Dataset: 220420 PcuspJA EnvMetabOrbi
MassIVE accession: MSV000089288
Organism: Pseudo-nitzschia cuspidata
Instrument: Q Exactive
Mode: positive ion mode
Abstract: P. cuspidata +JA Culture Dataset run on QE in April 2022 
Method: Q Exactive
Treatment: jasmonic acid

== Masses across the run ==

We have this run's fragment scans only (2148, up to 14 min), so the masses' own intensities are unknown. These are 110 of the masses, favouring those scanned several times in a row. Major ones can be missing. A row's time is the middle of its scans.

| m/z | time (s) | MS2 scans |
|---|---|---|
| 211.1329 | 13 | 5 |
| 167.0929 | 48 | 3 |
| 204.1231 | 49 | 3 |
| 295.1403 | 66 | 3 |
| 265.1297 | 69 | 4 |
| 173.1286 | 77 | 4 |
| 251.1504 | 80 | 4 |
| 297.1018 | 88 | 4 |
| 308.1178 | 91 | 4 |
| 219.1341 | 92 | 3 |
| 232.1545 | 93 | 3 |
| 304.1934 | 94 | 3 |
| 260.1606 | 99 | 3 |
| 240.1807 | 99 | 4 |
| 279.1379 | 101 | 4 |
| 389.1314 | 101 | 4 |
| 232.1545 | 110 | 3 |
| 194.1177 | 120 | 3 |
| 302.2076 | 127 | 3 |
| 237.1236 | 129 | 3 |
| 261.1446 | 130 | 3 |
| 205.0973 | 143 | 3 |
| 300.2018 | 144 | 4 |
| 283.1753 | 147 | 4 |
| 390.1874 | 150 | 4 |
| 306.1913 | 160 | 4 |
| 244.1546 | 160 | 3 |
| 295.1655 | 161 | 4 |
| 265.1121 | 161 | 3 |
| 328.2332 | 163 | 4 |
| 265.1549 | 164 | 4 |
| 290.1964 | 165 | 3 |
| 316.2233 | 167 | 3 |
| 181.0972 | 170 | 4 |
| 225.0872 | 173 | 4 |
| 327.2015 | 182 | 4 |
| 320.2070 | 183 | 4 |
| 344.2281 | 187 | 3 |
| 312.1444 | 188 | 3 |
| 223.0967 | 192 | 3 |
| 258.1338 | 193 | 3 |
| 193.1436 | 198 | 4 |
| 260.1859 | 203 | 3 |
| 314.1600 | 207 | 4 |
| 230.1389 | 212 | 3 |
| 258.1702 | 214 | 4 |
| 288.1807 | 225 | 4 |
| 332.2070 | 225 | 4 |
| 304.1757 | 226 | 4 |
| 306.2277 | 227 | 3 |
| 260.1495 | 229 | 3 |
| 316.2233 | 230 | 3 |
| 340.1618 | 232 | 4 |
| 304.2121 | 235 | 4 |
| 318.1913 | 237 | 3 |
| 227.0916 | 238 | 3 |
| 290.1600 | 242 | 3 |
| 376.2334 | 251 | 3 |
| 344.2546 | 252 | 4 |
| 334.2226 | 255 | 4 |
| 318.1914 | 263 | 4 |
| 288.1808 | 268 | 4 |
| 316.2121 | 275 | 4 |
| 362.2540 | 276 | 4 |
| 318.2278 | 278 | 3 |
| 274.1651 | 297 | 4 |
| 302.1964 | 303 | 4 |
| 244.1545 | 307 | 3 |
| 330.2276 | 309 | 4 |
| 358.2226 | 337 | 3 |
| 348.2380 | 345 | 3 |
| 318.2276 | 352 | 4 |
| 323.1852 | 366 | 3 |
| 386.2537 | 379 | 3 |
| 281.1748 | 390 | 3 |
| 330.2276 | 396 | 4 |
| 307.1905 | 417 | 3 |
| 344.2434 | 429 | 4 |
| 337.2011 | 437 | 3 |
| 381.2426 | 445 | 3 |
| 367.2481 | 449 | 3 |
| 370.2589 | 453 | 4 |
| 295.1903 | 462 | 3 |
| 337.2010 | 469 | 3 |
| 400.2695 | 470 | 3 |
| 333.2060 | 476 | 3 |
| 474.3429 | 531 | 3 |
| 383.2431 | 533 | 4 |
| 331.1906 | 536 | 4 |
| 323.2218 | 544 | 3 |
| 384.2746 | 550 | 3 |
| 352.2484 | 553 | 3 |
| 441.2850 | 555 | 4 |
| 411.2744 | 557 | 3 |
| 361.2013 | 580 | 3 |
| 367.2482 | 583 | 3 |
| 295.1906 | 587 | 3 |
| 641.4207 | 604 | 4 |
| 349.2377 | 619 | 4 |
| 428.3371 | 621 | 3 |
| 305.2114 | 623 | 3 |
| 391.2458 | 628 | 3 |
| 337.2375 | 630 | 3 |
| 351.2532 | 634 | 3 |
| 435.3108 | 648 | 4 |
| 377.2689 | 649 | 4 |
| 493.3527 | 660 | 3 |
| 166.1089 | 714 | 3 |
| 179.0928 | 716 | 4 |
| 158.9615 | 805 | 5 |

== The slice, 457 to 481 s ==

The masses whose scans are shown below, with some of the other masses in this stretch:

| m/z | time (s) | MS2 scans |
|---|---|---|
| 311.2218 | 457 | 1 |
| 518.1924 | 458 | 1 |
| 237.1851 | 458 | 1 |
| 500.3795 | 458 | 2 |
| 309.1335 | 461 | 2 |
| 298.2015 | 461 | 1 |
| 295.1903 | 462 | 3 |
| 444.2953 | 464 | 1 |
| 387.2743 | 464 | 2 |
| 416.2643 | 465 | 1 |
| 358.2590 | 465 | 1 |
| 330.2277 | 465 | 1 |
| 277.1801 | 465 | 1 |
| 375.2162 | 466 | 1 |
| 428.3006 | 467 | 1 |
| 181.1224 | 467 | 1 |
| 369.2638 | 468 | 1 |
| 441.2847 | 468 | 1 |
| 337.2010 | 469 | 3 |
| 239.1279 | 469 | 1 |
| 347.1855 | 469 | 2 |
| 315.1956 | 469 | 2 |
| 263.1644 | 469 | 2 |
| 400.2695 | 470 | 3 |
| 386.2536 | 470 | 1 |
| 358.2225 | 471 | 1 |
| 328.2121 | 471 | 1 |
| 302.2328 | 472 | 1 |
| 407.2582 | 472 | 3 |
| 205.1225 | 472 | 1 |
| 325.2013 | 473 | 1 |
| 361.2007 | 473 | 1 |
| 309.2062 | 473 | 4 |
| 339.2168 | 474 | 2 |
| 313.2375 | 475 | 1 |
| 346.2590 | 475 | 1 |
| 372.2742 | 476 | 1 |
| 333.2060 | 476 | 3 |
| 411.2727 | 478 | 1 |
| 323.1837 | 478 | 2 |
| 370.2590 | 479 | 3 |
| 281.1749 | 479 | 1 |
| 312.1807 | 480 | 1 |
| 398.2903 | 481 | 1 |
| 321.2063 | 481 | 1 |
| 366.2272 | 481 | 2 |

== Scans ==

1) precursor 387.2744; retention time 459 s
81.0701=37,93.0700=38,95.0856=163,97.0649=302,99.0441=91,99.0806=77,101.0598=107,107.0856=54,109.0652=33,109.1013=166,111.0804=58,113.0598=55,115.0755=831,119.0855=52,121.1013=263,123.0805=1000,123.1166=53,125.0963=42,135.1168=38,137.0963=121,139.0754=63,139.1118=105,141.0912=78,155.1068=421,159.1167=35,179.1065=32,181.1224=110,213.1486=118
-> The ion is C21H39O6+.
Assigned peaks:
  95.0856 = C7H11+
  97.0649 = C6H9O+
  99.0441 = C5H7O2+
  99.0806 = C6H11O+
  101.0598 = C5H9O2+
  107.0856 = C8H11+
  109.1013 = C8H13+
  111.0804 = C7H11O+
  113.0598 = C6H9O2+
  115.0755 = C6H11O2+
  119.0855 = C9H11+
  123.1166 = C9H15+
  125.0963 = C8H13O+
  139.0754 = C8H11O2+
  139.1118 = C9H15O+
  141.0912 = C8H13O2+
  155.1068 = C9H15O2+
  181.1224 = C11H17O2+
  213.1486 = C12H21O3+

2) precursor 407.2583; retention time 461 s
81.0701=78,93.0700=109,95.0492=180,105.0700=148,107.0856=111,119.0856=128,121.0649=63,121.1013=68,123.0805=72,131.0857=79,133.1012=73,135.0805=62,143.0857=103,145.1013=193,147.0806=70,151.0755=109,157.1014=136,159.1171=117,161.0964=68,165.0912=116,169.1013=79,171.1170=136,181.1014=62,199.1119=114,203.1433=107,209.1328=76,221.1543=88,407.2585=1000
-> Ion formula probably C27H35O3+.
Assigned peaks:
  81.0701 = C6H9+
  93.0700 = C7H9+
  95.0492 = C6H7O+
  105.0700 = C8H9+
  107.0856 = C8H11+
  119.0856 = C9H11+
  121.0649 = C8H9O+
  131.0857 = C10H11+
  135.0805 = C9H11O+
  143.0857 = C11H11+
  145.1013 = C11H13+
  147.0806 = C10H11O+
  151.0755 = C9H11O2+
  157.1014 = C12H13+
  159.1171 = C12H15+
  161.0964 = C11H13O+
  165.0912 = C10H13O2+
  169.1013 = C13H13+
  171.1170 = C13H15+
  181.1014 = C14H13+
  199.1119 = C14H15O+
  203.1433 = C14H19O+
  209.1328 = C16H17+
  221.1543 = C14H21O2+
  407.2585 = C27H35O3+ precursor

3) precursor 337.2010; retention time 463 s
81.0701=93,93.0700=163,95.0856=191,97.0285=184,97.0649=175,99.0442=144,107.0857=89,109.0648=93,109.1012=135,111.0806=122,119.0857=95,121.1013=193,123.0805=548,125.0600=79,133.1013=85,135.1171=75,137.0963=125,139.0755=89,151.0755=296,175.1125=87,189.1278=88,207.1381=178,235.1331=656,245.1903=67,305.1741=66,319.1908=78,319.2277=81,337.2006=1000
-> The ion is C19H29O5+. This scan alone may not settle the call.
Assigned peaks:
  81.0701 = C6H9+
  93.0700 = C7H9+
  95.0856 = C7H11+
  97.0285 = C5H5O2+
  97.0649 = C6H9O+
  99.0442 = C5H7O2+
  107.0857 = C8H11+
  109.0648 = C7H9O+
  109.1012 = C8H13+
  111.0806 = C7H11O+
  119.0857 = C9H11+
  125.0600 = C7H9O2+
  135.1171 = C10H15+
  139.0755 = C8H11O2+
  151.0755 = C9H11O2+
  175.1125 = C12H15O+
  189.1278 = C13H17O+
  207.1381 = C13H19O2+
  235.1331 = C14H19O3+
  245.1903 = C17H25O+
  319.1908 = C19H27O4+
  337.2006 = C19H29O5+ precursor

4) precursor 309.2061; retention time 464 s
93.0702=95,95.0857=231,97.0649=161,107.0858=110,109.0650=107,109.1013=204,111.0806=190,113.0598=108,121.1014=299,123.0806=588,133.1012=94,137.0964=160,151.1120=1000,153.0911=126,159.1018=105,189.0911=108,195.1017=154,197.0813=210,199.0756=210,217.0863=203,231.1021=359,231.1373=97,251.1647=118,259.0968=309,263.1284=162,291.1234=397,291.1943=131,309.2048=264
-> The ion is C18H29O4+.
Assigned peaks:
  93.0702 = C7H9+
  95.0857 = C7H11+
  97.0649 = C6H9O+
  107.0858 = C8H11+
  109.0650 = C7H9O+
  109.1013 = C8H13+
  111.0806 = C7H11O+
  113.0598 = C6H9O2+
  151.1120 = C10H15O+
  153.0911 = C9H13O2+
  159.1018 = C8H15O3+
  195.1017 = C11H15O3+
  197.0813 = C10H13O4+
  231.1373 = C15H19O2+
  251.1647 = C15H23O3+
  309.2048 = C18H29O4+ precursor

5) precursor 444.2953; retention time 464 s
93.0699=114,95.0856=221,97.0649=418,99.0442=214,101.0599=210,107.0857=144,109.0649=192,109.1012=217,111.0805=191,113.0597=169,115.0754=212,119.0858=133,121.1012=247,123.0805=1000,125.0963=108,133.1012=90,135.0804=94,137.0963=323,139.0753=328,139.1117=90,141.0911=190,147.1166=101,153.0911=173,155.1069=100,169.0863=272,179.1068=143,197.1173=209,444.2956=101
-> Likely formula C23H38O7 ([M+NH4]+, ion C23H42NO7+).
Assigned peaks:
  93.0699 = C7H9+
  95.0856 = C7H11+
  97.0649 = C6H9O+
  99.0442 = C5H7O2+
  101.0599 = C5H9O2+
  107.0857 = C8H11+
  109.0649 = C7H9O+
  109.1012 = C8H13+
  111.0805 = C7H11O+
  113.0597 = C6H9O2+
  115.0754 = C6H11O2+
  119.0858 = C9H11+
  125.0963 = C8H13O+
  135.0804 = C9H11O+
  139.0753 = C8H11O2+
  139.1117 = C9H15O+
  141.0911 = C8H13O2+
  147.1166 = C11H15+
  153.0911 = C9H13O2+
  155.1069 = C9H15O2+
  169.0863 = C9H13O3+
  179.1068 = C11H15O2+
  197.1173 = C11H17O3+
  444.2956 = C23H42NO7+ precursor

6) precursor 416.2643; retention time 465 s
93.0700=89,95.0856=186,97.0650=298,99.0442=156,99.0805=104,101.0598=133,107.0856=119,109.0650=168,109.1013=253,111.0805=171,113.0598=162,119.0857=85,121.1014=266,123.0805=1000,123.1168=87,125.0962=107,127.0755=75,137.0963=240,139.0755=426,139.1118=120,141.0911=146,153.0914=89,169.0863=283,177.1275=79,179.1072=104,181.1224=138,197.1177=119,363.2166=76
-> Likely formula C21H34O7 ([M+NH4]+, ion C21H38NO7+).
Assigned peaks:
  93.0700 = C7H9+
  95.0856 = C7H11+
  97.0650 = C6H9O+
  99.0442 = C5H7O2+
  99.0805 = C6H11O+
  101.0598 = C5H9O2+
  107.0856 = C8H11+
  109.0650 = C7H9O+
  109.1013 = C8H13+
  111.0805 = C7H11O+
  113.0598 = C6H9O2+
  119.0857 = C9H11+
  123.1168 = C9H15+
  125.0962 = C8H13O+
  127.0755 = C7H11O2+
  139.0755 = C8H11O2+
  139.1118 = C9H15O+
  141.0911 = C8H13O2+
  153.0914 = C9H13O2+
  169.0863 = C9H13O3+
  177.1275 = C12H17O+
  179.1072 = C11H15O2+
  181.1224 = C11H17O2+
  197.1177 = C11H17O3+
  363.2166 = C21H31O5+

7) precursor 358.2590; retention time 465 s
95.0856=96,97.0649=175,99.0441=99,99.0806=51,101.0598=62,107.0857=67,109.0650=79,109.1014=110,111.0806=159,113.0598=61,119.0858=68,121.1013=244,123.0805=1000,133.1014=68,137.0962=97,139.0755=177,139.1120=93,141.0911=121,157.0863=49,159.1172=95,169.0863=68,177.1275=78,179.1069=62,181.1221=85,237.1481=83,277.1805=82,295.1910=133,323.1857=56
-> Likely formula C19H32O5 ([M+NH4]+, ion C19H36NO5+).
Assigned peaks:
  95.0856 = C7H11+
  97.0649 = C6H9O+
  99.0441 = C5H7O2+
  99.0806 = C6H11O+
  101.0598 = C5H9O2+
  107.0857 = C8H11+
  109.0650 = C7H9O+
  109.1014 = C8H13+
  111.0806 = C7H11O+
  113.0598 = C6H9O2+
  119.0858 = C9H11+
  139.0755 = C8H11O2+
  139.1120 = C9H15O+
  141.0911 = C8H13O2+
  157.0863 = C8H13O3+
  159.1172 = C12H15+
  169.0863 = C9H13O3+
  177.1275 = C12H17O+
  179.1069 = C11H15O2+
  181.1221 = C11H17O2+
  277.1805 = C17H25O3+
  295.1910 = C17H27O4+

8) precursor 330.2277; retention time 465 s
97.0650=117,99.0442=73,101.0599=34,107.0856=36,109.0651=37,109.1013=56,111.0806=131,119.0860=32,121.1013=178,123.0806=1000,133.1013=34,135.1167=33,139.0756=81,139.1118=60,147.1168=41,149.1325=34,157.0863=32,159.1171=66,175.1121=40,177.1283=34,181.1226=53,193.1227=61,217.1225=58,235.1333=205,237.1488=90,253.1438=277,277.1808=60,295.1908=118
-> Likely formula C17H28O5 ([M+NH4]+, ion C17H32NO5+).
Assigned peaks:
  97.0650 = C6H9O+
  99.0442 = C5H7O2+
  109.1013 = C8H13+
  111.0806 = C7H11O+
  139.0756 = C8H11O2+
  139.1118 = C9H15O+
  147.1168 = C11H15+
  159.1171 = C12H15+
  181.1226 = C11H17O2+
  217.1225 = C14H17O2+
  235.1333 = C14H19O3+
  237.1488 = C14H21O3+
  253.1438 = C14H21O4+
  277.1808 = C17H25O3+
  295.1908 = C17H27O4+

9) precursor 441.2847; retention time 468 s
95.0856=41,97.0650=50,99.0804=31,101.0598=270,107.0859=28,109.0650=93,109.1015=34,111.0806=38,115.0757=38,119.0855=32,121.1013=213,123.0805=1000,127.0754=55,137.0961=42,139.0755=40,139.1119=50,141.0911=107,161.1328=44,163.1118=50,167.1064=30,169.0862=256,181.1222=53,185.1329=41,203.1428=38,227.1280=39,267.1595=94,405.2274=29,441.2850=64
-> Likely formula C24H40O7 ([M+H]+, ion C24H41O7+).
Assigned peaks:
  95.0856 = C7H11+
  97.0650 = C6H9O+
  101.0598 = C5H9O2+
  109.0650 = C7H9O+
  127.0754 = C7H11O2+
  139.1119 = C9H15O+
  141.0911 = C8H13O2+
  161.1328 = C12H17+
  163.1118 = C11H15O+
  169.0862 = C9H13O3+
  181.1222 = C11H17O2+
  185.1329 = C14H17+
  267.1595 = C15H23O4+
  441.2850 = C24H41O7+ precursor

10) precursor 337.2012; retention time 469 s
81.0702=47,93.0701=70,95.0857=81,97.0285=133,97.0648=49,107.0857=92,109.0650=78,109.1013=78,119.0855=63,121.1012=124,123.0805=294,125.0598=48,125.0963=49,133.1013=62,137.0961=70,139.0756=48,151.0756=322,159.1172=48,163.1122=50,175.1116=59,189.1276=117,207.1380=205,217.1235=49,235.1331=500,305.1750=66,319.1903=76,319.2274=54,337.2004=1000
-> The ion is C19H29O5+.
Assigned peaks:
  81.0702 = C6H9+
  93.0701 = C7H9+
  95.0857 = C7H11+
  97.0285 = C5H5O2+
  97.0648 = C6H9O+
  107.0857 = C8H11+
  109.0650 = C7H9O+
  109.1013 = C8H13+
  119.0855 = C9H11+
  125.0598 = C7H9O2+
  125.0963 = C8H13O+
  139.0756 = C8H11O2+
  151.0756 = C9H11O2+
  159.1172 = C12H15+
  163.1122 = C11H15O+
  175.1116 = C12H15O+
  189.1276 = C13H17O+
  207.1380 = C13H19O2+
  217.1235 = C14H17O2+
  235.1331 = C14H19O3+
  305.1750 = C18H25O4+
  319.1903 = C19H27O4+
  337.2004 = C19H29O5+ precursor

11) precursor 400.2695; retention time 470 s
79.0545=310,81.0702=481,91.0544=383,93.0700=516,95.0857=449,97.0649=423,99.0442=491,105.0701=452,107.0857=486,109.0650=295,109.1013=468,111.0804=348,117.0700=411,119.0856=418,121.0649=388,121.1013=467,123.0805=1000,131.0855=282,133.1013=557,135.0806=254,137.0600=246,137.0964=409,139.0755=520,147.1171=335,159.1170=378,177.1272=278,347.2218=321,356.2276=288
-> The ion is C21H38NO6+.
Assigned peaks:
  79.0545 = C6H7+
  81.0702 = C6H9+
  91.0544 = C7H7+
  93.0700 = C7H9+
  95.0857 = C7H11+
  97.0649 = C6H9O+
  99.0442 = C5H7O2+
  105.0701 = C8H9+
  107.0857 = C8H11+
  109.0650 = C7H9O+
  109.1013 = C8H13+
  111.0804 = C7H11O+
  117.0700 = C9H9+
  119.0856 = C9H11+
  121.0649 = C8H9O+
  131.0855 = C10H11+
  135.0806 = C9H11O+
  137.0600 = C8H9O2+
  139.0755 = C8H11O2+
  147.1171 = C11H15+
  159.1170 = C12H15+
  177.1272 = C12H17O+
  347.2218 = C21H31O4+

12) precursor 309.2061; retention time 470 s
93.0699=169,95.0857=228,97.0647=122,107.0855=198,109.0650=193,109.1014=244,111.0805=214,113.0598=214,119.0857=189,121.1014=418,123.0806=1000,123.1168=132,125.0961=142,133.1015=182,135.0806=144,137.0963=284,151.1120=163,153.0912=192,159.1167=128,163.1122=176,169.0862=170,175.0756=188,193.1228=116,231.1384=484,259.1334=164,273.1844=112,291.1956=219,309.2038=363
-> The ion is C18H29O4+.
Assigned peaks:
  93.0699 = C7H9+
  95.0857 = C7H11+
  97.0647 = C6H9O+
  107.0855 = C8H11+
  109.0650 = C7H9O+
  109.1014 = C8H13+
  111.0805 = C7H11O+
  113.0598 = C6H9O2+
  119.0857 = C9H11+
  123.1168 = C9H15+
  125.0961 = C8H13O+
  135.0806 = C9H11O+
  151.1120 = C10H15O+
  153.0912 = C9H13O2+
  159.1167 = C12H15+
  163.1122 = C11H15O+
  169.0862 = C9H13O3+
  193.1228 = C12H17O2+
  231.1384 = C15H19O2+
  273.1844 = C18H25O2+
  291.1956 = C18H27O3+
  309.2038 = C18H29O4+ precursor

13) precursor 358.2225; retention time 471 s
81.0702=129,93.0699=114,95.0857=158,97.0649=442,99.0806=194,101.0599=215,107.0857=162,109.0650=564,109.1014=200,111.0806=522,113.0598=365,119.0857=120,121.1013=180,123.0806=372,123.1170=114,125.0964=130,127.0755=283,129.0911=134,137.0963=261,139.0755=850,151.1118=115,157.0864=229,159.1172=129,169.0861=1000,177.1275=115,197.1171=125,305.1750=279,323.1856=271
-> The ion is C18H32NO6+.
Assigned peaks:
  81.0702 = C6H9+
  93.0699 = C7H9+
  95.0857 = C7H11+
  97.0649 = C6H9O+
  99.0806 = C6H11O+
  101.0599 = C5H9O2+
  107.0857 = C8H11+
  109.0650 = C7H9O+
  109.1014 = C8H13+
  111.0806 = C7H11O+
  113.0598 = C6H9O2+
  119.0857 = C9H11+
  123.1170 = C9H15+
  125.0964 = C8H13O+
  127.0755 = C7H11O2+
  129.0911 = C7H13O2+
  139.0755 = C8H11O2+
  151.1118 = C10H15O+
  157.0864 = C8H13O3+
  159.1172 = C12H15+
  169.0861 = C9H13O3+
  177.1275 = C12H17O+
  197.1171 = C11H17O3+
  305.1750 = C18H25O4+
  323.1856 = C18H27O5+

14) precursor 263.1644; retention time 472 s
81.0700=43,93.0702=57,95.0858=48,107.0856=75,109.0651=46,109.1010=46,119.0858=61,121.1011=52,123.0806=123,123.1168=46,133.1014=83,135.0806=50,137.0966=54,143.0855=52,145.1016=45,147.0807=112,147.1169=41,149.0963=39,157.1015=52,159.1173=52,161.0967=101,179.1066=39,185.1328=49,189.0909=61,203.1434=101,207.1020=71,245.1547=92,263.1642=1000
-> Level 3: related to the [M+H]+ ion of Eremofortin B, C=C(C)C1CC2(C)C(=CC1=O)C1OC1C(O)C2C, with +CH2 (+14.0157 Da). That gives C16H22O3 ([M+H]+). The scaffold is a hypothesis.
Assigned peaks:
  93.0702 = C7H9+
  95.0858 = C7H11+
  107.0856 = C8H11+
  109.0651 = C7H9O+
  109.1010 = C8H13+
  119.0858 = C9H11+
  135.0806 = C9H11O+
  143.0855 = C11H11+
  145.1016 = C11H13+
  147.0807 = C10H11O+
  147.1169 = C11H15+
  149.0963 = C10H13O+
  157.1015 = C12H13+
  159.1173 = C12H15+
  161.0967 = C11H13O+
  179.1066 = C11H15O2+
  185.1328 = C14H17+
  189.0909 = C12H13O2+
  203.1434 = C14H19O+
  207.1020 = C12H15O3+
  245.1547 = C16H21O2+
  263.1642 = C16H23O3+ precursor

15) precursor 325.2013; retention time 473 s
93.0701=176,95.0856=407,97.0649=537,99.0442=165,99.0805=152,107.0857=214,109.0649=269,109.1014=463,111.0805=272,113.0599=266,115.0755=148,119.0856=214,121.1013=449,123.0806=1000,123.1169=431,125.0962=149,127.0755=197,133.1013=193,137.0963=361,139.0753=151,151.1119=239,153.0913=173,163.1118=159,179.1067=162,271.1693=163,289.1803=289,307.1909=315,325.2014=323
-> Ion formula probably C18H29O5+.
Assigned peaks:
  93.0701 = C7H9+
  95.0856 = C7H11+
  97.0649 = C6H9O+
  99.0442 = C5H7O2+
  99.0805 = C6H11O+
  107.0857 = C8H11+
  109.0649 = C7H9O+
  109.1014 = C8H13+
  111.0805 = C7H11O+
  113.0599 = C6H9O2+
  115.0755 = C6H11O2+
  119.0856 = C9H11+
  123.1169 = C9H15+
  125.0962 = C8H13O+
  127.0755 = C7H11O2+
  139.0753 = C8H11O2+
  151.1119 = C10H15O+
  153.0913 = C9H13O2+
  163.1118 = C11H15O+
  179.1067 = C11H15O2+
  271.1693 = C18H23O2+
  289.1803 = C18H25O3+
  307.1909 = C18H27O4+
  325.2014 = C18H29O5+ precursor

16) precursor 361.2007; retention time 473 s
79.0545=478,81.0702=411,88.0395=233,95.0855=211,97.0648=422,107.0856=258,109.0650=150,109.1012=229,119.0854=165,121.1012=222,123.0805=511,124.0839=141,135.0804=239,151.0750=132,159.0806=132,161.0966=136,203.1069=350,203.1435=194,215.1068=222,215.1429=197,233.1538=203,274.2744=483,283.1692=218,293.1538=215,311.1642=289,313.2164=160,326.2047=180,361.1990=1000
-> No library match. No formula scored well. Mass differences fit C6H10O4 to 215.1429. Low-mass fragments fit 135.0804 C9H11O+, 119.0854 C9H11+, 109.1012 C8H13+, 109.0650 C7H9O+, 107.0856 C8H11+, 97.0648 C6H9O+, 95.0855 C7H11+, 88.0395 C3H6NO2+, 81.0702 C6H9+, 79.0545 C6H7+.

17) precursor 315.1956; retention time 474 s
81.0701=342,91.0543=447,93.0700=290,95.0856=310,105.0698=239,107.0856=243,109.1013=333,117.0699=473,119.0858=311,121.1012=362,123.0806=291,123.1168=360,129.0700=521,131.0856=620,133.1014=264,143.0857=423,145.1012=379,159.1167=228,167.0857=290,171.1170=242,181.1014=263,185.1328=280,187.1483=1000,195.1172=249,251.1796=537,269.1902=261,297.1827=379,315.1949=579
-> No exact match. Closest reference: Gitoxigenin, CC12CCC(O)CC1CCC1C2CCC2(C)C(C3=CC(=O)OC3)C(O)CC12O ([M+H-H2O]+ 373.2373), shifted by -58.0419 (-C3H6O). Ion formula C20H27O3+. The link is tentative.
Assigned peaks:
  81.0701 = C6H9+
  91.0543 = C7H7+
  93.0700 = C7H9+
  95.0856 = C7H11+
  105.0698 = C8H9+
  107.0856 = C8H11+
  109.1013 = C8H13+
  117.0699 = C9H9+
  119.0858 = C9H11+
  129.0700 = C10H9+
  131.0856 = C10H11+
  143.0857 = C11H11+
  145.1012 = C11H13+
  159.1167 = C12H15+
  167.0857 = C13H11+
  171.1170 = C13H15+
  181.1014 = C14H13+
  185.1328 = C14H17+
  195.1172 = C15H15+
  251.1796 = C19H23+
  315.1949 = C20H27O3+ precursor

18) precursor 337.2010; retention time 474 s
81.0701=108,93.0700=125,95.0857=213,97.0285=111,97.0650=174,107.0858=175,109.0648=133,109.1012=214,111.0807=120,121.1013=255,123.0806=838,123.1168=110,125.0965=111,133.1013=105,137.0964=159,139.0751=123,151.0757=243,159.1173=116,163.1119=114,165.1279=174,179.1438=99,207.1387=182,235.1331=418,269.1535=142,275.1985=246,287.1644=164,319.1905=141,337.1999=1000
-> The ion is C19H29O5+. This scan alone may not settle the call.
Assigned peaks:
  81.0701 = C6H9+
  93.0700 = C7H9+
  95.0857 = C7H11+
  97.0285 = C5H5O2+
  97.0650 = C6H9O+
  107.0858 = C8H11+
  109.0648 = C7H9O+
  109.1012 = C8H13+
  111.0807 = C7H11O+
  123.1168 = C9H15+
  125.0965 = C8H13O+
  139.0751 = C8H11O2+
  151.0757 = C9H11O2+
  159.1173 = C12H15+
  163.1119 = C11H15O+
  165.1279 = C11H17O+
  179.1438 = C12H19O+
  207.1387 = C13H19O2+
  235.1331 = C14H19O3+
  269.1535 = C18H21O2+
  287.1644 = C18H23O3+
  319.1905 = C19H27O4+
  337.1999 = C19H29O5+ precursor

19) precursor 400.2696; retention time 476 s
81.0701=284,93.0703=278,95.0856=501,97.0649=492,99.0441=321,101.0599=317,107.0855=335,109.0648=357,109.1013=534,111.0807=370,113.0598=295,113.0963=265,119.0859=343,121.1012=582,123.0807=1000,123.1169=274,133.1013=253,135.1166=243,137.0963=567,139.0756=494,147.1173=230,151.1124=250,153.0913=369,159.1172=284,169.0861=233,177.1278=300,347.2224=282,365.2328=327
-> The ion is C21H38NO6+.
Assigned peaks:
  81.0701 = C6H9+
  93.0703 = C7H9+
  95.0856 = C7H11+
  97.0649 = C6H9O+
  99.0441 = C5H7O2+
  101.0599 = C5H9O2+
  107.0855 = C8H11+
  109.0648 = C7H9O+
  109.1013 = C8H13+
  111.0807 = C7H11O+
  113.0598 = C6H9O2+
  113.0963 = C7H13O+
  119.0859 = C9H11+
  123.1169 = C9H15+
  135.1166 = C10H15+
  139.0756 = C8H11O2+
  147.1173 = C11H15+
  151.1124 = C10H15O+
  153.0913 = C9H13O2+
  159.1172 = C12H15+
  169.0861 = C9H13O3+
  177.1278 = C12H17O+
  347.2224 = C21H31O4+
  365.2328 = C21H33O5+

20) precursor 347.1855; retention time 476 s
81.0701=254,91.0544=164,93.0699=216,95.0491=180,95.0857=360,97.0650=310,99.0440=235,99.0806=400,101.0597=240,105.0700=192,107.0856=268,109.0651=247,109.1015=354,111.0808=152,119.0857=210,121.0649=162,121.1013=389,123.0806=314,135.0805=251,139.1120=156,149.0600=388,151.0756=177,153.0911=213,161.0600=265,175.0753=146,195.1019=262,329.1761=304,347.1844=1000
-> The ion is C20H27O5+.
Assigned peaks:
  81.0701 = C6H9+
  91.0544 = C7H7+
  93.0699 = C7H9+
  95.0491 = C6H7O+
  95.0857 = C7H11+
  97.0650 = C6H9O+
  99.0440 = C5H7O2+
  99.0806 = C6H11O+
  101.0597 = C5H9O2+
  105.0700 = C8H9+
  107.0856 = C8H11+
  109.0651 = C7H9O+
  109.1015 = C8H13+
  111.0808 = C7H11O+
  119.0857 = C9H11+
  121.0649 = C8H9O+
  135.0805 = C9H11O+
  139.1120 = C9H15O+
  149.0600 = C9H9O2+
  151.0756 = C9H11O2+
  153.0911 = C9H13O2+
  161.0600 = C10H9O2+
  175.0753 = C11H11O2+
  195.1019 = C11H15O3+
  329.1761 = C20H25O4+
  347.1844 = C20H27O5+ precursor

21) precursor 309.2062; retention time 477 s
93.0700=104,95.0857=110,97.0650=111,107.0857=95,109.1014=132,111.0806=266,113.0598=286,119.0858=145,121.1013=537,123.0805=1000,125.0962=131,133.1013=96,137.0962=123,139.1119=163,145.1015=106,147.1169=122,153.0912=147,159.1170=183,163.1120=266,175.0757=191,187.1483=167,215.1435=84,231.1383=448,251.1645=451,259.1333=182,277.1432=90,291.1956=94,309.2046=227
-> The ion is C18H29O4+.
Assigned peaks:
  93.0700 = C7H9+
  95.0857 = C7H11+
  97.0650 = C6H9O+
  107.0857 = C8H11+
  109.1014 = C8H13+
  111.0806 = C7H11O+
  113.0598 = C6H9O2+
  119.0858 = C9H11+
  125.0962 = C8H13O+
  139.1119 = C9H15O+
  145.1015 = C11H13+
  147.1169 = C11H15+
  153.0912 = C9H13O2+
  159.1170 = C12H15+
  163.1120 = C11H15O+
  187.1483 = C14H19+
  215.1435 = C15H19O+
  231.1383 = C15H19O2+
  251.1645 = C15H23O3+
  291.1956 = C18H27O3+
  309.2046 = C18H29O4+ precursor

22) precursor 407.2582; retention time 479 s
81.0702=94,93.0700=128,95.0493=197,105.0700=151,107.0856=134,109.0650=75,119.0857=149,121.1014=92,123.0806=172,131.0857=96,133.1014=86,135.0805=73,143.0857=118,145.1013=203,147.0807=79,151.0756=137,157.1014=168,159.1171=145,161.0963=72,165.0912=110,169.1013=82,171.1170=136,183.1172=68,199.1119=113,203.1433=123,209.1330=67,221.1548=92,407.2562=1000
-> Ion formula probably C27H35O3+.
Assigned peaks:
  81.0702 = C6H9+
  93.0700 = C7H9+
  95.0493 = C6H7O+
  105.0700 = C8H9+
  107.0856 = C8H11+
  109.0650 = C7H9O+
  119.0857 = C9H11+
  131.0857 = C10H11+
  135.0805 = C9H11O+
  143.0857 = C11H11+
  145.1013 = C11H13+
  147.0807 = C10H11O+
  151.0756 = C9H11O2+
  157.1014 = C12H13+
  159.1171 = C12H15+
  161.0963 = C11H13O+
  165.0912 = C10H13O2+
  169.1013 = C13H13+
  171.1170 = C13H15+
  183.1172 = C14H15+
  199.1119 = C14H15O+
  203.1433 = C14H19O+
  209.1330 = C16H17+
  221.1548 = C14H21O2+
  407.2562 = C27H35O3+ precursor

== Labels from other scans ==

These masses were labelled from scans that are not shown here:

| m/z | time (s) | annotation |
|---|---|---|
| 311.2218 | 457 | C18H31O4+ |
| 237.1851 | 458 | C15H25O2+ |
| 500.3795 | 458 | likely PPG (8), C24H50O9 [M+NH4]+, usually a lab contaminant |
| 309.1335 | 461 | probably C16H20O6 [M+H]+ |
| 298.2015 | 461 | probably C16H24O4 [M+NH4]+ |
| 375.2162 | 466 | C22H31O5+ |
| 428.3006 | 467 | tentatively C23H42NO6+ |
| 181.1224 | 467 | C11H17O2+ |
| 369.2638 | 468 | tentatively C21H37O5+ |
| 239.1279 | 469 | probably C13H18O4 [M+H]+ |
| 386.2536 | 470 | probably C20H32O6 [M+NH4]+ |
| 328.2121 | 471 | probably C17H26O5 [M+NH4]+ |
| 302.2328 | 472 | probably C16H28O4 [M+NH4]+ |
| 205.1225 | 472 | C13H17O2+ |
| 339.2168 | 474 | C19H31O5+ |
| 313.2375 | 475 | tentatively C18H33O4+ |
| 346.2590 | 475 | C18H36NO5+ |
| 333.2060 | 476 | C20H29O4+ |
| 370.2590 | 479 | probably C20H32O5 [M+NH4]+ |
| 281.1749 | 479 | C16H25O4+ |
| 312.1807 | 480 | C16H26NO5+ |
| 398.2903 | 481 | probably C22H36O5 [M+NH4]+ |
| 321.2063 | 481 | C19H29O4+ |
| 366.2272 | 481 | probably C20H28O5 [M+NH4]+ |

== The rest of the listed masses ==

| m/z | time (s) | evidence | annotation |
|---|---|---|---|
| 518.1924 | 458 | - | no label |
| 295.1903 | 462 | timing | probably [M+H-H2O]+ of the molecule that gives 330.2277 (C17H28O5) |
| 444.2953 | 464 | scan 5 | probably C23H38O7 [M+NH4]+ |
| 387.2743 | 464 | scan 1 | C21H39O6+ |
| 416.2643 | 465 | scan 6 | probably C21H34O7 [M+NH4]+ |
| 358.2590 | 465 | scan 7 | probably C19H32O5 [M+NH4]+ |
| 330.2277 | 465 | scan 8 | probably C17H28O5 [M+NH4]+ |
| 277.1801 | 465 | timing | probably [M+H-2H2O]+ of the molecule that gives 330.2277 (C17H28O5) |
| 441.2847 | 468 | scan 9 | probably C24H40O7 [M+H]+ |
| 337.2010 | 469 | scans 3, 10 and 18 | probably C19H29O5+ |
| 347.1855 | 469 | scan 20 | C20H27O5+ |
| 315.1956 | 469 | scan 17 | C20H27O3+ |
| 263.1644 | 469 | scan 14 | probably C16H22O3 [M+H]+ |
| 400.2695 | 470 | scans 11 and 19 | C21H38NO6+ |
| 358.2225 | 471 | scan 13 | C18H32NO6+ |
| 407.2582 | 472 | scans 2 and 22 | tentatively C27H35O3+ |
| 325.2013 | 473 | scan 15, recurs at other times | tentatively C18H29O5+ (perhaps background, or a peak's tail) |
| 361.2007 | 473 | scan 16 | no label |
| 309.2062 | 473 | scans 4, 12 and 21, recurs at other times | C18H29O4+ (perhaps background, or a peak's tail) |
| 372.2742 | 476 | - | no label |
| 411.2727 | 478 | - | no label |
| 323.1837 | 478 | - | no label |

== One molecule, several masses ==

- At 465 s, 3 masses probably come from one molecule, C17H28O5: 330.2277 [M+NH4]+, 295.1903 [M+H-H2O]+ and 277.1801 [M+H-2H2O]+.